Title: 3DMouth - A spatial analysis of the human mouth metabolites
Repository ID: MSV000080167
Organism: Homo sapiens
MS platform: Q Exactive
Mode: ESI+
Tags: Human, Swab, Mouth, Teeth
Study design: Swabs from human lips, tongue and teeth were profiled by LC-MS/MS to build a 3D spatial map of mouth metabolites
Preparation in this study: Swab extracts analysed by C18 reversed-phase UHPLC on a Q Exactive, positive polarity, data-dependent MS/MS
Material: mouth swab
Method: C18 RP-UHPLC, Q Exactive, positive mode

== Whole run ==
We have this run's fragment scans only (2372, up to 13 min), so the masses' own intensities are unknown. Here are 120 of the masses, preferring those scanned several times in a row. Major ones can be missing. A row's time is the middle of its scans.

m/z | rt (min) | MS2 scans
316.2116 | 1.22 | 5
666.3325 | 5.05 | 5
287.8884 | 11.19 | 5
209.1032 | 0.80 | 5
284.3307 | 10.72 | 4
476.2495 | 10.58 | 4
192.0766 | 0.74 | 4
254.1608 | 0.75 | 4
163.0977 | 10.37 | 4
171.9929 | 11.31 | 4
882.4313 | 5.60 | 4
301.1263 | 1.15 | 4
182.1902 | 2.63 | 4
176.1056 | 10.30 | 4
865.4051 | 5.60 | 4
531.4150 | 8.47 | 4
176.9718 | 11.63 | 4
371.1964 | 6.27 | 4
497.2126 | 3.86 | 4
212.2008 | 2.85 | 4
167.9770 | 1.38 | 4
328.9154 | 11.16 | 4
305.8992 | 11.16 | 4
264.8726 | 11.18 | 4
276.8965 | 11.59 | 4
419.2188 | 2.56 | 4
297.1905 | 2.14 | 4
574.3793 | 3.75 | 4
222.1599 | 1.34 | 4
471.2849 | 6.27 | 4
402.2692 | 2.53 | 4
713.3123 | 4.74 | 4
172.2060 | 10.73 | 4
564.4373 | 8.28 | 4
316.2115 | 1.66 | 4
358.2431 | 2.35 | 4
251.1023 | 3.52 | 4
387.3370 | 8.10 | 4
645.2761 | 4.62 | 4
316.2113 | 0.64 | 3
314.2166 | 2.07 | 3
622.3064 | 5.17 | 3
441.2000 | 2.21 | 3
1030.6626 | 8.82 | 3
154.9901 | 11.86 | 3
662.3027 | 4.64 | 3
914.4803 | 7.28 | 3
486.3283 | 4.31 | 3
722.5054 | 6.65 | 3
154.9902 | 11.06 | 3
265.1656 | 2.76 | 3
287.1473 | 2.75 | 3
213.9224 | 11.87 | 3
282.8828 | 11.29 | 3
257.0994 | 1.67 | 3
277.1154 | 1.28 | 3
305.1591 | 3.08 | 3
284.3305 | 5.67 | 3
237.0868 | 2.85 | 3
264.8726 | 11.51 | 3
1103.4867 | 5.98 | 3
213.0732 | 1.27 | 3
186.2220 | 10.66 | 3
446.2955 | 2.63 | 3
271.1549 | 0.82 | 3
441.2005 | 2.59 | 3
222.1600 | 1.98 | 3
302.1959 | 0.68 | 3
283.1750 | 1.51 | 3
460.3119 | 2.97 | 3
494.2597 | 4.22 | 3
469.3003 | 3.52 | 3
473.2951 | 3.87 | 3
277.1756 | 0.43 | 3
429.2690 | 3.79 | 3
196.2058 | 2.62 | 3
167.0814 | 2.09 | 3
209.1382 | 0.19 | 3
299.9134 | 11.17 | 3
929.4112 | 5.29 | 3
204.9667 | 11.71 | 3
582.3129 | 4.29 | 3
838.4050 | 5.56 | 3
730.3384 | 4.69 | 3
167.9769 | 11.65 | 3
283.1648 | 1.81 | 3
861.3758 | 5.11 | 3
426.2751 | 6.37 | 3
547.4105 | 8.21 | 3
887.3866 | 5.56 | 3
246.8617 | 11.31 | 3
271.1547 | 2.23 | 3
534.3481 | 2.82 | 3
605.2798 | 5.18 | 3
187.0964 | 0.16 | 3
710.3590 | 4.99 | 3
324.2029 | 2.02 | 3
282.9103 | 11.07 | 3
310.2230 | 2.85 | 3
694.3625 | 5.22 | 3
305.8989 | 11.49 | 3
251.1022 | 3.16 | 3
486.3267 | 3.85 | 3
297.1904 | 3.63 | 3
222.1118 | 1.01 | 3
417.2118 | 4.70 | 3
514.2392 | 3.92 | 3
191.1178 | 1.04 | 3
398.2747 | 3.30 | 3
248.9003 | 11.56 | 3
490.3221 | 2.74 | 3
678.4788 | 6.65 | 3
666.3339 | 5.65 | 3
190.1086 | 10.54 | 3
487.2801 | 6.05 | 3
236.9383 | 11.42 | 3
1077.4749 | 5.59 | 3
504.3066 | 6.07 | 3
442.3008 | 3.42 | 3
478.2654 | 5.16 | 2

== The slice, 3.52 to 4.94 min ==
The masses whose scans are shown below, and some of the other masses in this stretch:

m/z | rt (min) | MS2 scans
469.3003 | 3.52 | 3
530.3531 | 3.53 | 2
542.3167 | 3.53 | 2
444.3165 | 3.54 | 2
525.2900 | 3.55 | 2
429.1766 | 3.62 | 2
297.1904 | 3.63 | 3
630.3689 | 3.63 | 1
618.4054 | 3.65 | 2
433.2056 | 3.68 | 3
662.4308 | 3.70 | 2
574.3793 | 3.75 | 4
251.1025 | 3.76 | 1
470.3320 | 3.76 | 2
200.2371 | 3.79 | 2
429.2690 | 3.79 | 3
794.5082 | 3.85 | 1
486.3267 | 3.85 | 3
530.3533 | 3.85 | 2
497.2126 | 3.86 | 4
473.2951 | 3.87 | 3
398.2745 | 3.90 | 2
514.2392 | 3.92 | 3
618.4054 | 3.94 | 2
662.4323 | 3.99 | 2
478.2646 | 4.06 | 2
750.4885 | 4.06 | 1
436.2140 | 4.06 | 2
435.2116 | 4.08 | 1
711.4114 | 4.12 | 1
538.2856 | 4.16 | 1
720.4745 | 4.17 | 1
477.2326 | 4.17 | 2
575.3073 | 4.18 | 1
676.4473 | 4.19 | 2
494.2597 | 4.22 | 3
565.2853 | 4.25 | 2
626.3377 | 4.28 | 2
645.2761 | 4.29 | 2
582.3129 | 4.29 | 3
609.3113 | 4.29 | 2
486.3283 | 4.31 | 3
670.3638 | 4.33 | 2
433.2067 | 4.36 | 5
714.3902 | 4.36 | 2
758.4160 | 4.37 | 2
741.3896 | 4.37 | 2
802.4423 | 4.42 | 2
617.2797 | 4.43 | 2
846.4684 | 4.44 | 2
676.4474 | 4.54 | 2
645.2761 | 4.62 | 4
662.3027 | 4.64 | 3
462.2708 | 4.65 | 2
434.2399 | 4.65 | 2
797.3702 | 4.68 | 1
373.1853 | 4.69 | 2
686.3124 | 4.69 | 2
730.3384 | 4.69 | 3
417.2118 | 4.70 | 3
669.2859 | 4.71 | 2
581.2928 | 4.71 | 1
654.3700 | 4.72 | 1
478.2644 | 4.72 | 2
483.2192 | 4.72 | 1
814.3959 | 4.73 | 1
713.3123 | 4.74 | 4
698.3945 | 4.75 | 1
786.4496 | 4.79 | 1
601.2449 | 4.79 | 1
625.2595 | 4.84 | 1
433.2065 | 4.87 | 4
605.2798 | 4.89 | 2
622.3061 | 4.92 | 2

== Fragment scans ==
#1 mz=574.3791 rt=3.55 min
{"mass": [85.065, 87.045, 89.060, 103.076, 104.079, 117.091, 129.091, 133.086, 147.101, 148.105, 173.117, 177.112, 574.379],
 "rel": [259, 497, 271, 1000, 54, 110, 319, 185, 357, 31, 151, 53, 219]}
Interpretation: C26H56NO12+; most likely C26H52O12 as [M+NH4]+. No structure assigned. Confidence 0.95.
Candidates for C26H52O12 [M+NH4]+, with the chance of each: C=CCOCCOCCOCCOCCOCCOCCOCCOCCOCCOCCOCCOC (50%); COCCOCCOCCOCCOCCOCCOCCOCCOCCOCCOC1CCCCO1 (6%); COCCOCCOCCOCCOCCOCCOCCOCCOCCOCCC(=O)OC(C)(C)C (5%); something else (39%)
Fragment ions: 85.065 C5H9O+; 87.045 C4H7O2+; 89.060 C4H9O2+; 103.076 C5H11O2+; 117.091 C6H13O2+; 129.091 C7H13O2+; 147.101 C7H15O3+; 173.117 C9H17O3+; 177.112 C8H17O4+; 574.379 precursor

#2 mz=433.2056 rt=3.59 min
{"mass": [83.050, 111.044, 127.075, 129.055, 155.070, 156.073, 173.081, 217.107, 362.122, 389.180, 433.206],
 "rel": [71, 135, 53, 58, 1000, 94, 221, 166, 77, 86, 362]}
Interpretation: The ion is C20H33O10+. Possibly formed in the source. Confidence 0.94.
Fragment ions: 83.050 C5H7O+; 111.044 C6H7O2+; 127.075 C7H11O2+; 129.055 C6H9O3+; 173.081 C8H13O4+; 217.107 C10H17O5+; 389.180 C18H29O9+ loss of C2H4O; 433.206 precursor

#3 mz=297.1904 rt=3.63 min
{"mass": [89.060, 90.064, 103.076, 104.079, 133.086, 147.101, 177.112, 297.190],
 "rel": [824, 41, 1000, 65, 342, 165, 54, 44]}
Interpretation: C13H29O7+; most likely C13H28O7 as [M+H]+. No structure assigned. Confidence 0.99.
Candidates for C13H28O7 [M+H]+, with the chance of each: hexaethylene glycol monomethyl ether, COCCOCCOCCOCCOCCOCCO (56%); something else (44%)
Fragment ions: 89.060 C4H9O2+; 103.076 C5H11O2+; 147.101 C7H15O3+; 177.112 C8H17O4+; 297.190 precursor

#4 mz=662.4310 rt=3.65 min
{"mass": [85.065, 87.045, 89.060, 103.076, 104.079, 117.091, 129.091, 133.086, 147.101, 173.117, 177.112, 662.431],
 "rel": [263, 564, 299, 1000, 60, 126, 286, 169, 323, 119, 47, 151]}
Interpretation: C30H64NO14+; most likely C30H60O14 as [M+NH4]+. No structure assigned. Confidence 0.97. Likely class: Organooxygen compounds.
Fragment ions: 85.065 C5H9O+; 87.045 C4H7O2+; 89.060 C4H9O2+; 103.076 C5H11O2+; 117.091 C6H13O2+; 129.091 C7H13O2+; 147.101 C7H15O3+; 173.117 C9H17O3+; 177.112 C8H17O4+; 662.431 precursor

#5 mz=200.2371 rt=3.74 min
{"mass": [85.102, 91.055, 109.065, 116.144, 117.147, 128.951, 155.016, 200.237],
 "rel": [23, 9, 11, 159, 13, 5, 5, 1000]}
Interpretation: The ion is C13H30N+. Confidence 1.00.
Fragment ions: 85.102 C6H13+; 116.144 C7H18N+ loss of C6H12; 200.237 precursor

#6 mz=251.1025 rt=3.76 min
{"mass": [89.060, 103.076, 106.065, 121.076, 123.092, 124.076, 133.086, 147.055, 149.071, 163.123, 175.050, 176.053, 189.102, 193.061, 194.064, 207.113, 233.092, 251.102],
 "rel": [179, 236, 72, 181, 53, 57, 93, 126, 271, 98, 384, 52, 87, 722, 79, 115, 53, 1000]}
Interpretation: C12H15N2O4+; most likely C12H14N2O4 as [M+H]+. No structure assigned. Confidence 0.98.
Fragment ions: 89.060 C4H9O2+; 103.076 C5H11O2+; 106.065 C7H8N+; 121.076 C7H9N2+; 123.092 C7H11N2+; 124.076 C7H10NO+; 147.055 C8H7N2O+; 149.071 C8H9N2O+; 163.123 C10H15N2+ loss of C2O4; 175.050 C9H7N2O2+ loss of C3H8O2; 189.102 C11H13N2O+ loss of CH2O3; 193.061 C9H9N2O3+ loss of C3H6O; 207.113 C11H15N2O2+ loss of CO2; 233.092 C12H13N2O3+ loss of H2O; 251.102 precursor

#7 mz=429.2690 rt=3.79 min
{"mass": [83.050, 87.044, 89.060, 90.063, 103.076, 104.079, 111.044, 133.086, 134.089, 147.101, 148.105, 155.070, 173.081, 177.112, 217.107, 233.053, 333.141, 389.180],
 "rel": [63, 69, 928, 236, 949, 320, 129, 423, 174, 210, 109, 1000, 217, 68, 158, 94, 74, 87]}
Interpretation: C19H41O10+; most likely C19H40O10 as [M+H]+. No structure assigned. Confidence 0.92.
Candidates for C19H40O10 [M+H]+, with the chance of each: nonaethylene glycol monomethyl ether, COCCOCCOCCOCCOCCOCCOCCOCCOCCO (27%); something else (73%)
Fragment ions: 83.050 C5H7O+; 87.044 C4H7O2+; 89.060 C4H9O2+; 103.076 C5H11O2+; 111.044 C6H7O2+; 147.101 C7H15O3+; 173.081 C8H13O4+; 177.112 C8H17O4+; 217.107 C10H17O5+

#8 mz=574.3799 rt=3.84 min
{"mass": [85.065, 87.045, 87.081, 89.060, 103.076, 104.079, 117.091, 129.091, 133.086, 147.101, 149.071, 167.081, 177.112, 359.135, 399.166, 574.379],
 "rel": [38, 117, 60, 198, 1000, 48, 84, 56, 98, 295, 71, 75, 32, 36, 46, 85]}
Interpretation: C26H56NO12+; most likely C26H52O12 as [M+NH4]+. No structure assigned. Confidence 0.97.
Candidates for C26H52O12 [M+NH4]+, with the chance of each: C=CCOCCOCCOCCOCCOCCOCCOCCOCCOCCOCCOCCOC (50%); COCCOCCOCCOCCOCCOCCOCCOCCOCCOCCOC1CCCCO1 (6%); COCCOCCOCCOCCOCCOCCOCCOCCOCCOCCC(=O)OC(C)(C)C (5%); something else (39%)
Fragment ions: 87.045 C4H7O2+; 87.081 C5H11O+; 89.060 C4H9O2+; 103.076 C5H11O2+; 117.091 C6H13O2+; 129.091 C7H13O2+; 147.101 C7H15O3+; 574.379 precursor

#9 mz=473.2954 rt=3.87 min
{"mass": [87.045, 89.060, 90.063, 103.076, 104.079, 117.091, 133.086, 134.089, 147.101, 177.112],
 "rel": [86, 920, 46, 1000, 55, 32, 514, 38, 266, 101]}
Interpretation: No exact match. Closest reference: undecaethylene glycol, OCCOCCOCCOCCOCCOCCOCCOCCOCCOCCOCCO ([M+H]+ 503.3062), shifted by -30.0106 (-CH2O). (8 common, 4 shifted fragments) Likely C21H44O11, observed as [M+H]+. Treat the relationship as a lead only.
Fragment ions: 87.045 C4H7O2+; 89.060 C4H9O2+; 103.076 C5H11O2+; 117.091 C6H13O2+; 147.101 C7H15O3+; 177.112 C8H17O4+

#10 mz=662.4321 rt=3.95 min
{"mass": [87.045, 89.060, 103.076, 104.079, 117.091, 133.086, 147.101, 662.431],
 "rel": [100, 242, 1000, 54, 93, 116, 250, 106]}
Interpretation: C30H64NO14+; most likely C30H60O14 as [M+NH4]+. No structure assigned. Confidence 0.98. Likely class: Organooxygen compounds.
Fragment ions: 87.045 C4H7O2+; 89.060 C4H9O2+; 103.076 C5H11O2+; 117.091 C6H13O2+; 147.101 C7H15O3+; 662.431 precursor

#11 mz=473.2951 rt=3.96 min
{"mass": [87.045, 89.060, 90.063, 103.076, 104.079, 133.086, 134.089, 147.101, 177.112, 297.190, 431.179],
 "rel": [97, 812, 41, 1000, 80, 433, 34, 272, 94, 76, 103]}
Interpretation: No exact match. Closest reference: undecaethylene glycol, OCCOCCOCCOCCOCCOCCOCCOCCOCCOCCOCCO ([M+H]+ 503.3062), shifted by -30.0106 (-CH2O). (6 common, 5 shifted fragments) Formula C21H44O11, [M+H]+. Treat the relationship as a lead only.
Fragment ions: 87.045 C4H7O2+; 89.060 C4H9O2+; 103.076 C5H11O2+; 147.101 C7H15O3+; 177.112 C8H17O4+; 297.190 C13H29O7+

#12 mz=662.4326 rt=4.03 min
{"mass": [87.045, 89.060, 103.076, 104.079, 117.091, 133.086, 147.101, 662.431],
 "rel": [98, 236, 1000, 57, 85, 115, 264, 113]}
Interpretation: C30H64NO14+; most likely C30H60O14 as [M+NH4]+. No structure assigned. Confidence 0.98. Likely class: Organooxygen compounds.
Fragment ions: 87.045 C4H7O2+; 89.060 C4H9O2+; 103.076 C5H11O2+; 117.091 C6H13O2+; 147.101 C7H15O3+; 662.431 precursor

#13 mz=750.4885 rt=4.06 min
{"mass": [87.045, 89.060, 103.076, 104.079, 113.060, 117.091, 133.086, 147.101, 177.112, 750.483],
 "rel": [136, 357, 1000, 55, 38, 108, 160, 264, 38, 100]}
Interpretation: C34H72NO16+; most likely C34H68O16 as [M+NH4]+. No structure assigned. Confidence 0.97.
Candidates for C34H68O16 [M+NH4]+, with the chance of each: C=CCOCCOCCOCCOCCOCCOCCOCCOCCOCCOCCOCCOCCOCCOCCOCCOC (44%); C=C(C)OCCOCCOCCOCCOCCOCCOCCOCCOCCOCCOCCOCCOCCOCCOCCOC (in silico) (3%); C=COCCCOCCOCCOCCOCCOCCOCCOCCOCCOCCOCCOCCOCCOCCOCCOC (3%); COCCOCCOCCOCCOCCOCCOCCOCCOCCOCCOCCOCCOCCOCCOC1CCCCO1 (in silico) (3%); something else (47%)
Fragment ions: 87.045 C4H7O2+; 89.060 C4H9O2+; 103.076 C5H11O2+; 117.091 C6H13O2+; 147.101 C7H15O3+; 750.483 precursor

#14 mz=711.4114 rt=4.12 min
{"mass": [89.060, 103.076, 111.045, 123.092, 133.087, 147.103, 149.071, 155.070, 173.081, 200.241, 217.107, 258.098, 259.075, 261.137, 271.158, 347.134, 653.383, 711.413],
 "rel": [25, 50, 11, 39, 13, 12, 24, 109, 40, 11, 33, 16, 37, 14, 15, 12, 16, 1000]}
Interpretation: Ion formula probably C32H64NaO15+. Confidence 0.55.
Candidates for C32H64O15 [M+Na]+, with the chance of each: C=CCOCCOCCOCCOCCOCCOCCOCCOCCOCCOCCOCCOCCOCCOCCOC (27%); something else (73%)
Fragment ions: 89.060 C4H9O2+; 103.076 C5H11O2+; 111.045 C6H7O2+; 173.081 C8H13O4+; 217.107 C10H17O5+; 259.075 C18H11O2+; 711.413 precursor

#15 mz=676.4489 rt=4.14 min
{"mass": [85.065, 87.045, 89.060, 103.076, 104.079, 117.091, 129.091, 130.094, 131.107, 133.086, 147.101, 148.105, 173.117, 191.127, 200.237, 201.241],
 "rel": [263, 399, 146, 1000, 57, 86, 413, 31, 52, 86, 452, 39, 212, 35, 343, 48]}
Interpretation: The ion is C31H66NO14+. Confidence 0.95.
Fragment ions: 85.065 C5H9O+; 87.045 C4H7O2+; 89.060 C4H9O2+; 103.076 C5H11O2+; 117.091 C6H13O2+; 129.091 C7H13O2+; 131.107 C7H15O2+; 147.101 C7H15O3+; 173.117 C9H17O3+; 200.237 C13H30N+

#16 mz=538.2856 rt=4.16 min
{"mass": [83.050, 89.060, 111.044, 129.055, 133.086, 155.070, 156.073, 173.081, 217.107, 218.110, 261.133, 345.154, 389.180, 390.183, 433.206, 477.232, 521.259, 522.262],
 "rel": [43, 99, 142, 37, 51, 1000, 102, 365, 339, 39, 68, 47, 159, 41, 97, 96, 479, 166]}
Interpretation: C24H44NO12+; most likely C24H40O12 as [M+NH4]+. No structure assigned. Confidence 0.88. Likely class: Carboxylic acids and derivatives.
Fragment ions: 83.050 C5H7O+; 89.060 C4H9O2+; 111.044 C6H7O2+; 173.081 C8H13O4+; 217.107 C10H17O5+; 261.133 C12H21O6+; 345.154 C16H25O8+; 389.180 C18H29O9+; 433.206 C20H33O10+; 477.232 C22H37O11+ loss of C2H7NO; 521.259 C24H41O12+ loss of NH3

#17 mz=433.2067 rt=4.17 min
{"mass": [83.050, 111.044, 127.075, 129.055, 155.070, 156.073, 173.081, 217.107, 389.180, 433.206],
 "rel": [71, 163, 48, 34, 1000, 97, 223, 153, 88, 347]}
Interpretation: The ion is C20H33O10+. Possibly formed in the source. Confidence 0.94.
Fragment ions: 83.050 C5H7O+; 111.044 C6H7O2+; 127.075 C7H11O2+; 173.081 C8H13O4+; 217.107 C10H17O5+; 389.180 C18H29O9+ loss of C2H4O; 433.206 precursor

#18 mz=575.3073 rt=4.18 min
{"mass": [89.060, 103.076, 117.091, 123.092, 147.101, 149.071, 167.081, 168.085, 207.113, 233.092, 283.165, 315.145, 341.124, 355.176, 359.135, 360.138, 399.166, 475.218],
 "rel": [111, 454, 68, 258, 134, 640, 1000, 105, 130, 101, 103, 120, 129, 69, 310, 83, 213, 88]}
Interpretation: C29H43N4O8+; most likely C29H42N4O8 as [M+H]+. No structure assigned. Confidence 0.90.
Fragment ions: 103.076 C5H11O2+; 117.091 C6H13O2+; 123.092 C7H11N2+; 147.101 C7H15O3+; 149.071 C8H9N2O+; 167.081 C8H11N2O2+; 207.113 C11H15N2O2+; 233.092 C12H13N2O3+; 283.165 C14H23N2O4+; 359.135 C17H19N4O5+; 399.166 C20H23N4O5+; 475.218 C23H31N4O7+

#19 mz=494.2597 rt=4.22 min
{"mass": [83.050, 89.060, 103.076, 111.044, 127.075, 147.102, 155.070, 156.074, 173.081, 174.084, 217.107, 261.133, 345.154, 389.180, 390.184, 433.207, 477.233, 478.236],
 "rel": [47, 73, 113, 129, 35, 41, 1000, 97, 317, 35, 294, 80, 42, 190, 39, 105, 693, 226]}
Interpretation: C22H40NO11+; most likely C22H36O11 as [M+NH4]+. No structure assigned. Confidence 0.99.
Fragment ions: 83.050 C5H7O+; 89.060 C4H9O2+; 103.076 C5H11O2+; 111.044 C6H7O2+; 147.102 C7H15O3+; 173.081 C8H13O4+; 217.107 C10H17O5+; 261.133 C12H21O6+; 345.154 C16H25O8+; 389.180 C18H29O9+; 433.207 C20H33O10+ loss of C2H7NO; 477.233 C22H37O11+ loss of NH3

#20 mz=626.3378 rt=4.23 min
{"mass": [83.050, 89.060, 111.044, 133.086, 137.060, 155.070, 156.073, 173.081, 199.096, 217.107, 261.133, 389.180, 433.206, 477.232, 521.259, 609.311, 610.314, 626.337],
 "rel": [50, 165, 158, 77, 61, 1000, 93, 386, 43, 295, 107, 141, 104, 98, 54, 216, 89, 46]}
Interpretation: C28H52NO14+; most likely C28H48O14 as [M+NH4]+. No structure assigned. Confidence 0.93. Likely class: Carboxylic acids and derivatives.
Fragment ions: 83.050 C5H7O+; 89.060 C4H9O2+; 111.044 C6H7O2+; 137.060 C8H9O2+; 173.081 C8H13O4+; 199.096 C10H15O4+; 217.107 C10H17O5+; 261.133 C12H21O6+; 389.180 C18H29O9+; 433.206 C20H33O10+; 477.232 C22H37O11+; 521.259 C24H41O12+; 609.311 C28H49O14+ loss of NH3; 626.337 precursor

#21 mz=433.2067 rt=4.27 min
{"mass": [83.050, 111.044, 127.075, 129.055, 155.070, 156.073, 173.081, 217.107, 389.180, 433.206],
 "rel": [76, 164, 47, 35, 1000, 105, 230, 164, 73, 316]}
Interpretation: The ion is C20H33O10+. Possibly formed in the source. Confidence 0.94.
Fragment ions: 83.050 C5H7O+; 111.044 C6H7O2+; 127.075 C7H11O2+; 173.081 C8H13O4+; 217.107 C10H17O5+; 389.180 C18H29O9+ loss of C2H4O; 433.206 precursor

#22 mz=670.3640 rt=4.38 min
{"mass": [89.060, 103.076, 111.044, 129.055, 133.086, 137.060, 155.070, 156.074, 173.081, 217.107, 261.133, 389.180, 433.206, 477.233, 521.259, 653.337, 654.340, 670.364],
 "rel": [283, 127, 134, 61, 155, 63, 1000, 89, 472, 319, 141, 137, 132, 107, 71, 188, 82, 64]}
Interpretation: C30H56NO15+; most likely C30H52O15 as [M+NH4]+. No structure assigned. Confidence 0.93.
Fragment ions: 89.060 C4H9O2+; 103.076 C5H11O2+; 111.044 C6H7O2+; 129.055 C6H9O3+; 137.060 C8H9O2+; 173.081 C8H13O4+; 217.107 C10H17O5+; 261.133 C12H21O6+; 389.180 C18H29O9+; 433.206 C20H33O10+; 477.233 C22H37O11+; 521.259 C24H41O12+; 653.337 C30H53O15+ loss of NH3; 670.364 precursor

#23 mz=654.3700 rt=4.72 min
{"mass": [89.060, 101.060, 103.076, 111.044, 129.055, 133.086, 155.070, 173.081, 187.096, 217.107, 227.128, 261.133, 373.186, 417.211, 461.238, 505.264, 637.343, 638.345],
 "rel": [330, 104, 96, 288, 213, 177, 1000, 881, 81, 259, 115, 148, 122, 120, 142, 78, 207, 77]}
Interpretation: Ranked ion formulas (unconfirmed): C30H56NO14+ 0.73. The first would be C30H52O14 as [M+NH4]+. If C30H56NO14+: assigned product ions: 637.343 C30H53O14+, 505.264 C24H41O11+, 461.238 C22H37O10+, 417.211 C20H33O9+, 373.186 C18H29O8+, 261.133 C12H21O6+, 227.128 C12H19O4+, 217.107 C10H17O5+, 187.096 C9H15O4+, 173.081 C8H13O4+, 129.055 C6H9O3+, 111.044 C6H7O2+, 103.076 C5H11O2+, 101.060 C5H9O2+, 89.060 C4H9O2+. Neutral losses: NH3 to 637.343.

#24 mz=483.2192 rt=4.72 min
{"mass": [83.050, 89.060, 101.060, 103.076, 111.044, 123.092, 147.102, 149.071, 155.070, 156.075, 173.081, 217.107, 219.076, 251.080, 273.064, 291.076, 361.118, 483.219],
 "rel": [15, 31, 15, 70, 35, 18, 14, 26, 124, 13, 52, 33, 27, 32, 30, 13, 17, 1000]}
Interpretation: Ion formula probably C22H36NaO10+. This ion alone may not settle the call. Confidence 0.77.
Fragment ions: 83.050 C5H7O+; 89.060 C4H9O2+; 101.060 C5H9O2+; 103.076 C5H11O2+; 111.044 C6H7O2+; 147.102 C7H15O3+; 173.081 C8H13O4+; 217.107 C10H17O5+; 483.219 precursor

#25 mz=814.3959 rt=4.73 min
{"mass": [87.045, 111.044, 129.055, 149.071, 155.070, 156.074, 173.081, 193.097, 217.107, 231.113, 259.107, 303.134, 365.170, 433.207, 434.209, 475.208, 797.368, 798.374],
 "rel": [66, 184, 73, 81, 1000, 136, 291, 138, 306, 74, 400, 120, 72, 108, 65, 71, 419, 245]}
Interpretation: Neutral losses: NH3 to 797.368.

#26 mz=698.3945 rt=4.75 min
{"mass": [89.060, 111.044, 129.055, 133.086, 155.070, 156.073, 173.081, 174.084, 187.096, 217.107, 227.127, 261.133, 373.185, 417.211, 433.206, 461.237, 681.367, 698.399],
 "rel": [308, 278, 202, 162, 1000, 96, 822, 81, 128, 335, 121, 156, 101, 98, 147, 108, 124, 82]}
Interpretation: Ranked ion formulas (unconfirmed): C32H60NO15+ 0.21. Neutral losses: NH3 to 681.367. Fragments with one fitting formula: 89.060 C4H9O2+. Often a marker: 89.060 (polyethylene glycol unit); isomers are possible.

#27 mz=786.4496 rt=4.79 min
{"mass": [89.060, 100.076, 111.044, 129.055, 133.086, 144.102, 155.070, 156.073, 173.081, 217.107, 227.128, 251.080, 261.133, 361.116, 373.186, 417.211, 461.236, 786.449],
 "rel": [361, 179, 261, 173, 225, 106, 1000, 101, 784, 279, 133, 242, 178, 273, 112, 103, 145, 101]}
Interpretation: Fragments with one fitting formula: 100.076 C5H10NO+, 89.060 C4H9O2+. Often a marker: 89.060 (polyethylene glycol unit); isomers are possible.

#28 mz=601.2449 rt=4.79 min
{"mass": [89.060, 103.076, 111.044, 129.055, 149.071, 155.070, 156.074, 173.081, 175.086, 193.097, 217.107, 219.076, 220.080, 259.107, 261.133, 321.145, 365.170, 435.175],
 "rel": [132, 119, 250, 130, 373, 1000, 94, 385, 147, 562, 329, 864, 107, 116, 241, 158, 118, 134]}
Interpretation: Fragments with one fitting formula: 89.060 C4H9O2+.

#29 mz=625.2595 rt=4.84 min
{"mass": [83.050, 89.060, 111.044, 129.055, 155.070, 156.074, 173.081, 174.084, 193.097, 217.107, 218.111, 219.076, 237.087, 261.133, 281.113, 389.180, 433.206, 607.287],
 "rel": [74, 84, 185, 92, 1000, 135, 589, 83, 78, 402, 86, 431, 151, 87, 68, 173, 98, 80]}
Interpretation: Fragments with one fitting formula: 89.060 C4H9O2+, 83.050 C5H7O+.

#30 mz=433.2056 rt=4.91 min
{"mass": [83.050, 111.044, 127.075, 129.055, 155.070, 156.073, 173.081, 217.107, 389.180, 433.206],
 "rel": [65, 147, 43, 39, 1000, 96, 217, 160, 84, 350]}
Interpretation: [M+H]+ of C20H32O10; best candidate, uncertain: 1,4,7,14,17,20-hexaoxacyclohexacosane-8,13,21,26-tetrone, O=C1CCCCC(=O)OCCOCCOC(=O)CCCCC(=O)OCCOCCO1. Confidence 0.67. Likely class: Carboxylic acids and derivatives.
Candidates for C20H32O10 [M+H]+, with the chance of each: 1,4,7,14,17,20-hexaoxacyclohexacosane-8,13,21,26-tetrone, O=C1CCCCC(=O)OCCOCCOC(=O)CCCCC(=O)OCCOCCO1 (67%); something else (33%)
Fragment ions: 83.050 C5H7O+; 111.044 C6H7O2+; 127.075 C7H11O2+; 173.081 C8H13O4+; 217.107 C10H17O5+; 389.180 C18H29O9+ loss of C2H4O; 433.206 precursor

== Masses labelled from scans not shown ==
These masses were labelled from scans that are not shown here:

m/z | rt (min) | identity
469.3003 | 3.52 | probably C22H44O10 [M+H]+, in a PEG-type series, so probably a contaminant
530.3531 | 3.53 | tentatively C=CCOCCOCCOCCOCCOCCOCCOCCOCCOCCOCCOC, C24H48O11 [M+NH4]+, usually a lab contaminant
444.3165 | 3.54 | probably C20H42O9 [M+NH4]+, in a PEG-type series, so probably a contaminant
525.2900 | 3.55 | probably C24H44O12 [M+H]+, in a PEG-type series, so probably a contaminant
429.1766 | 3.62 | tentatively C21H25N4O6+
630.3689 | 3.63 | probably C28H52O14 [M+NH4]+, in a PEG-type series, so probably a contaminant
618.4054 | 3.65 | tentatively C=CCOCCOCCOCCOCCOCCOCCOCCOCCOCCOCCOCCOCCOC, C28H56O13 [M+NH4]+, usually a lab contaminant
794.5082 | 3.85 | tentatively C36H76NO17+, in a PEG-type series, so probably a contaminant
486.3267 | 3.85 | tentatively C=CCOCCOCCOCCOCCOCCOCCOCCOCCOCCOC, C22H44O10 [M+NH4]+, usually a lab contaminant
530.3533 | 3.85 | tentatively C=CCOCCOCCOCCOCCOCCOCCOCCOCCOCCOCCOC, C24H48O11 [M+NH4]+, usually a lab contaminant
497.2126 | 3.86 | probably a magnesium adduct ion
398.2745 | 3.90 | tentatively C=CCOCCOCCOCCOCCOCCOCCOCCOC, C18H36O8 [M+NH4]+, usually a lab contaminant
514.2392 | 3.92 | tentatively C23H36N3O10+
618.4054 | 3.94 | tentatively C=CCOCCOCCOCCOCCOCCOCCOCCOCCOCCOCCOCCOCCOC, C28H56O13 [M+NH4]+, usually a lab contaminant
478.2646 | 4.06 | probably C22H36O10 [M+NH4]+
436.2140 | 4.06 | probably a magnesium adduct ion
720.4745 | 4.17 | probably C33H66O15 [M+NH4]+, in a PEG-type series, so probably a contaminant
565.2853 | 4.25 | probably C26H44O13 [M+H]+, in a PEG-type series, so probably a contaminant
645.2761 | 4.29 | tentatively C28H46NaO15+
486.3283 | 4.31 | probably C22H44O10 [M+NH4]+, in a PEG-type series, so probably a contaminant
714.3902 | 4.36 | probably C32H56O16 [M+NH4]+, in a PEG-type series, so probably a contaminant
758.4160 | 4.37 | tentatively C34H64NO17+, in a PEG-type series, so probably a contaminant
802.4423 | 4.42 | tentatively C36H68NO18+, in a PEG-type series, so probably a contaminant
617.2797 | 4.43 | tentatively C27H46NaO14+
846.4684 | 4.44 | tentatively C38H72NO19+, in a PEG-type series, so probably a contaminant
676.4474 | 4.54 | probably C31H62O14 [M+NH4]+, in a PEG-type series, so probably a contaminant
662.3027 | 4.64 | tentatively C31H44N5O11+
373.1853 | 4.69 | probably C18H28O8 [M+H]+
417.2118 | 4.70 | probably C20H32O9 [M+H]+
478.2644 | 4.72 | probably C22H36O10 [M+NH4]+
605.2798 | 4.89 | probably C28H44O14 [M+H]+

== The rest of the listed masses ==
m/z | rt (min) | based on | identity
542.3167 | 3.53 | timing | probably [M+NH4]+ of the molecule that gives 525.2900 (C24H44O12), in a PEG-type series, so probably a contaminant
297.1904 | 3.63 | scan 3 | probably C13H28O7 [M+H]+
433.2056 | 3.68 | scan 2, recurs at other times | C20H33O10+ (perhaps background, or a peak's tail)
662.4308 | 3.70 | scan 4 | probably C30H60O14 [M+NH4]+, in a PEG-type series, so probably a contaminant
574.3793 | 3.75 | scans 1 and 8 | probably C26H52O12 [M+NH4]+, in a PEG-type series, so probably a contaminant
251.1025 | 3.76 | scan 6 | probably C12H14N2O4 [M+H]+
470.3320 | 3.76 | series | probably a PEG-type polymer or detergent, one of a series with steps of C2H4O
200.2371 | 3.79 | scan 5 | C13H30N+
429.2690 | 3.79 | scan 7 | probably C19H40O10 [M+H]+, in a PEG-type series, so probably a contaminant
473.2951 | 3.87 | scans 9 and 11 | probably C21H44O11 [M+H]+, in a PEG-type series, so probably a contaminant
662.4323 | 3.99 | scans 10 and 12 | probably C30H60O14 [M+NH4]+, in a PEG-type series, so probably a contaminant
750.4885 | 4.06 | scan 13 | probably C34H68O16 [M+NH4]+, in a PEG-type series, so probably a contaminant
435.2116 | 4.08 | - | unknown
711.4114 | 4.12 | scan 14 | tentatively C32H64NaO15+
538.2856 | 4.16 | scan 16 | probably C24H40O12 [M+NH4]+, in a PEG-type series, so probably a contaminant
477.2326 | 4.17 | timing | probably [M+H]+ of the molecule that gives 494.2597 (C22H36O11), in a PEG-type series, so probably a contaminant
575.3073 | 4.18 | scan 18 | probably C29H42N4O8 [M+H]+
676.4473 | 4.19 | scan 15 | C31H66NO14+, in a PEG-type series, so probably a contaminant
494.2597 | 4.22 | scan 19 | probably C22H36O11 [M+NH4]+, in a PEG-type series, so probably a contaminant
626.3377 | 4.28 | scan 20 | probably C28H48O14 [M+NH4]+, in a PEG-type series, so probably a contaminant
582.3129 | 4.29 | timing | probably [M+NH4]+ of the molecule that gives 565.2853 (C26H44O13), in a PEG-type series, so probably a contaminant
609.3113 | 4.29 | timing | probably [M+H]+ of the molecule that gives 626.3377 (C28H48O14), in a PEG-type series, so probably a contaminant
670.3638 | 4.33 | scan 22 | probably C30H52O15 [M+NH4]+, in a PEG-type series, so probably a contaminant
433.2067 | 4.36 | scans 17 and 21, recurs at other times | C20H33O10+ (perhaps background, or a peak's tail)
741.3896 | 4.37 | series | probably a PEG-type polymer or detergent, one of a series with steps of C2H4O
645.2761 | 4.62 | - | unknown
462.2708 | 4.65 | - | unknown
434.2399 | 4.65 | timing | probably [M+NH4]+ of the molecule that gives 417.2118 (C20H32O9)
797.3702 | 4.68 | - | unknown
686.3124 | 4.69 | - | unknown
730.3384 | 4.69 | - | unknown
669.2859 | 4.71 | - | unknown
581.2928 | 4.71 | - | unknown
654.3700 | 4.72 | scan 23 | unknown
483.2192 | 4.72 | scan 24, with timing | probably [M+Na]+ of the molecule that gives 478.2644 (C22H36O10)
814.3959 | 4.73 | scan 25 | unknown
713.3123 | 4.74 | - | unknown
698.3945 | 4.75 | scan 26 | unknown
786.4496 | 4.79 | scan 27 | unknown
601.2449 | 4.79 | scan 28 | unknown
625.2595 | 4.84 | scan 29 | unknown
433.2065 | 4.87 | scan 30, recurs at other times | tentatively 1,4,7,14,17,20-hexaoxacyclohexacosane-8,13,21,26-tetrone, C20H32O10 [M+H]+, usually a lab contaminant (perhaps background, or a peak's tail)
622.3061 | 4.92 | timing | probably [M+NH4]+ of the molecule that gives 605.2798 (C28H44O14)

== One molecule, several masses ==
- At 3.55 min, 2 masses probably come from one molecule, C24H44O12, in a PEG-type series, so probably a contaminant: 525.2900 [M+H]+ and 542.3167 [M+NH4]+.
- At 4.22 min, 2 masses probably come from one molecule, C22H36O11, in a PEG-type series, so probably a contaminant: 494.2597 [M+NH4]+ and 477.2326 [M+H]+.
- At 4.25 min, 2 masses probably come from one molecule, C26H44O13, in a PEG-type series, so probably a contaminant: 565.2853 [M+H]+ and 582.3129 [M+NH4]+.
- At 4.28 min, 2 masses probably come from one molecule, C28H48O14, in a PEG-type series, so probably a contaminant: 626.3377 [M+NH4]+ and 609.3113 [M+H]+.
- At 4.70 min, 2 masses probably come from one molecule, C20H32O9: 417.2118 [M+H]+ and 434.2399 [M+NH4]+.
- At 4.72 min, 2 masses probably come from one molecule, C22H36O10: 478.2644 [M+NH4]+ and 483.2192 [M+Na]+.
- At 4.89 min, 2 masses probably come from one molecule, C28H44O14: 605.2798 [M+H]+ and 622.3061 [M+NH4]+.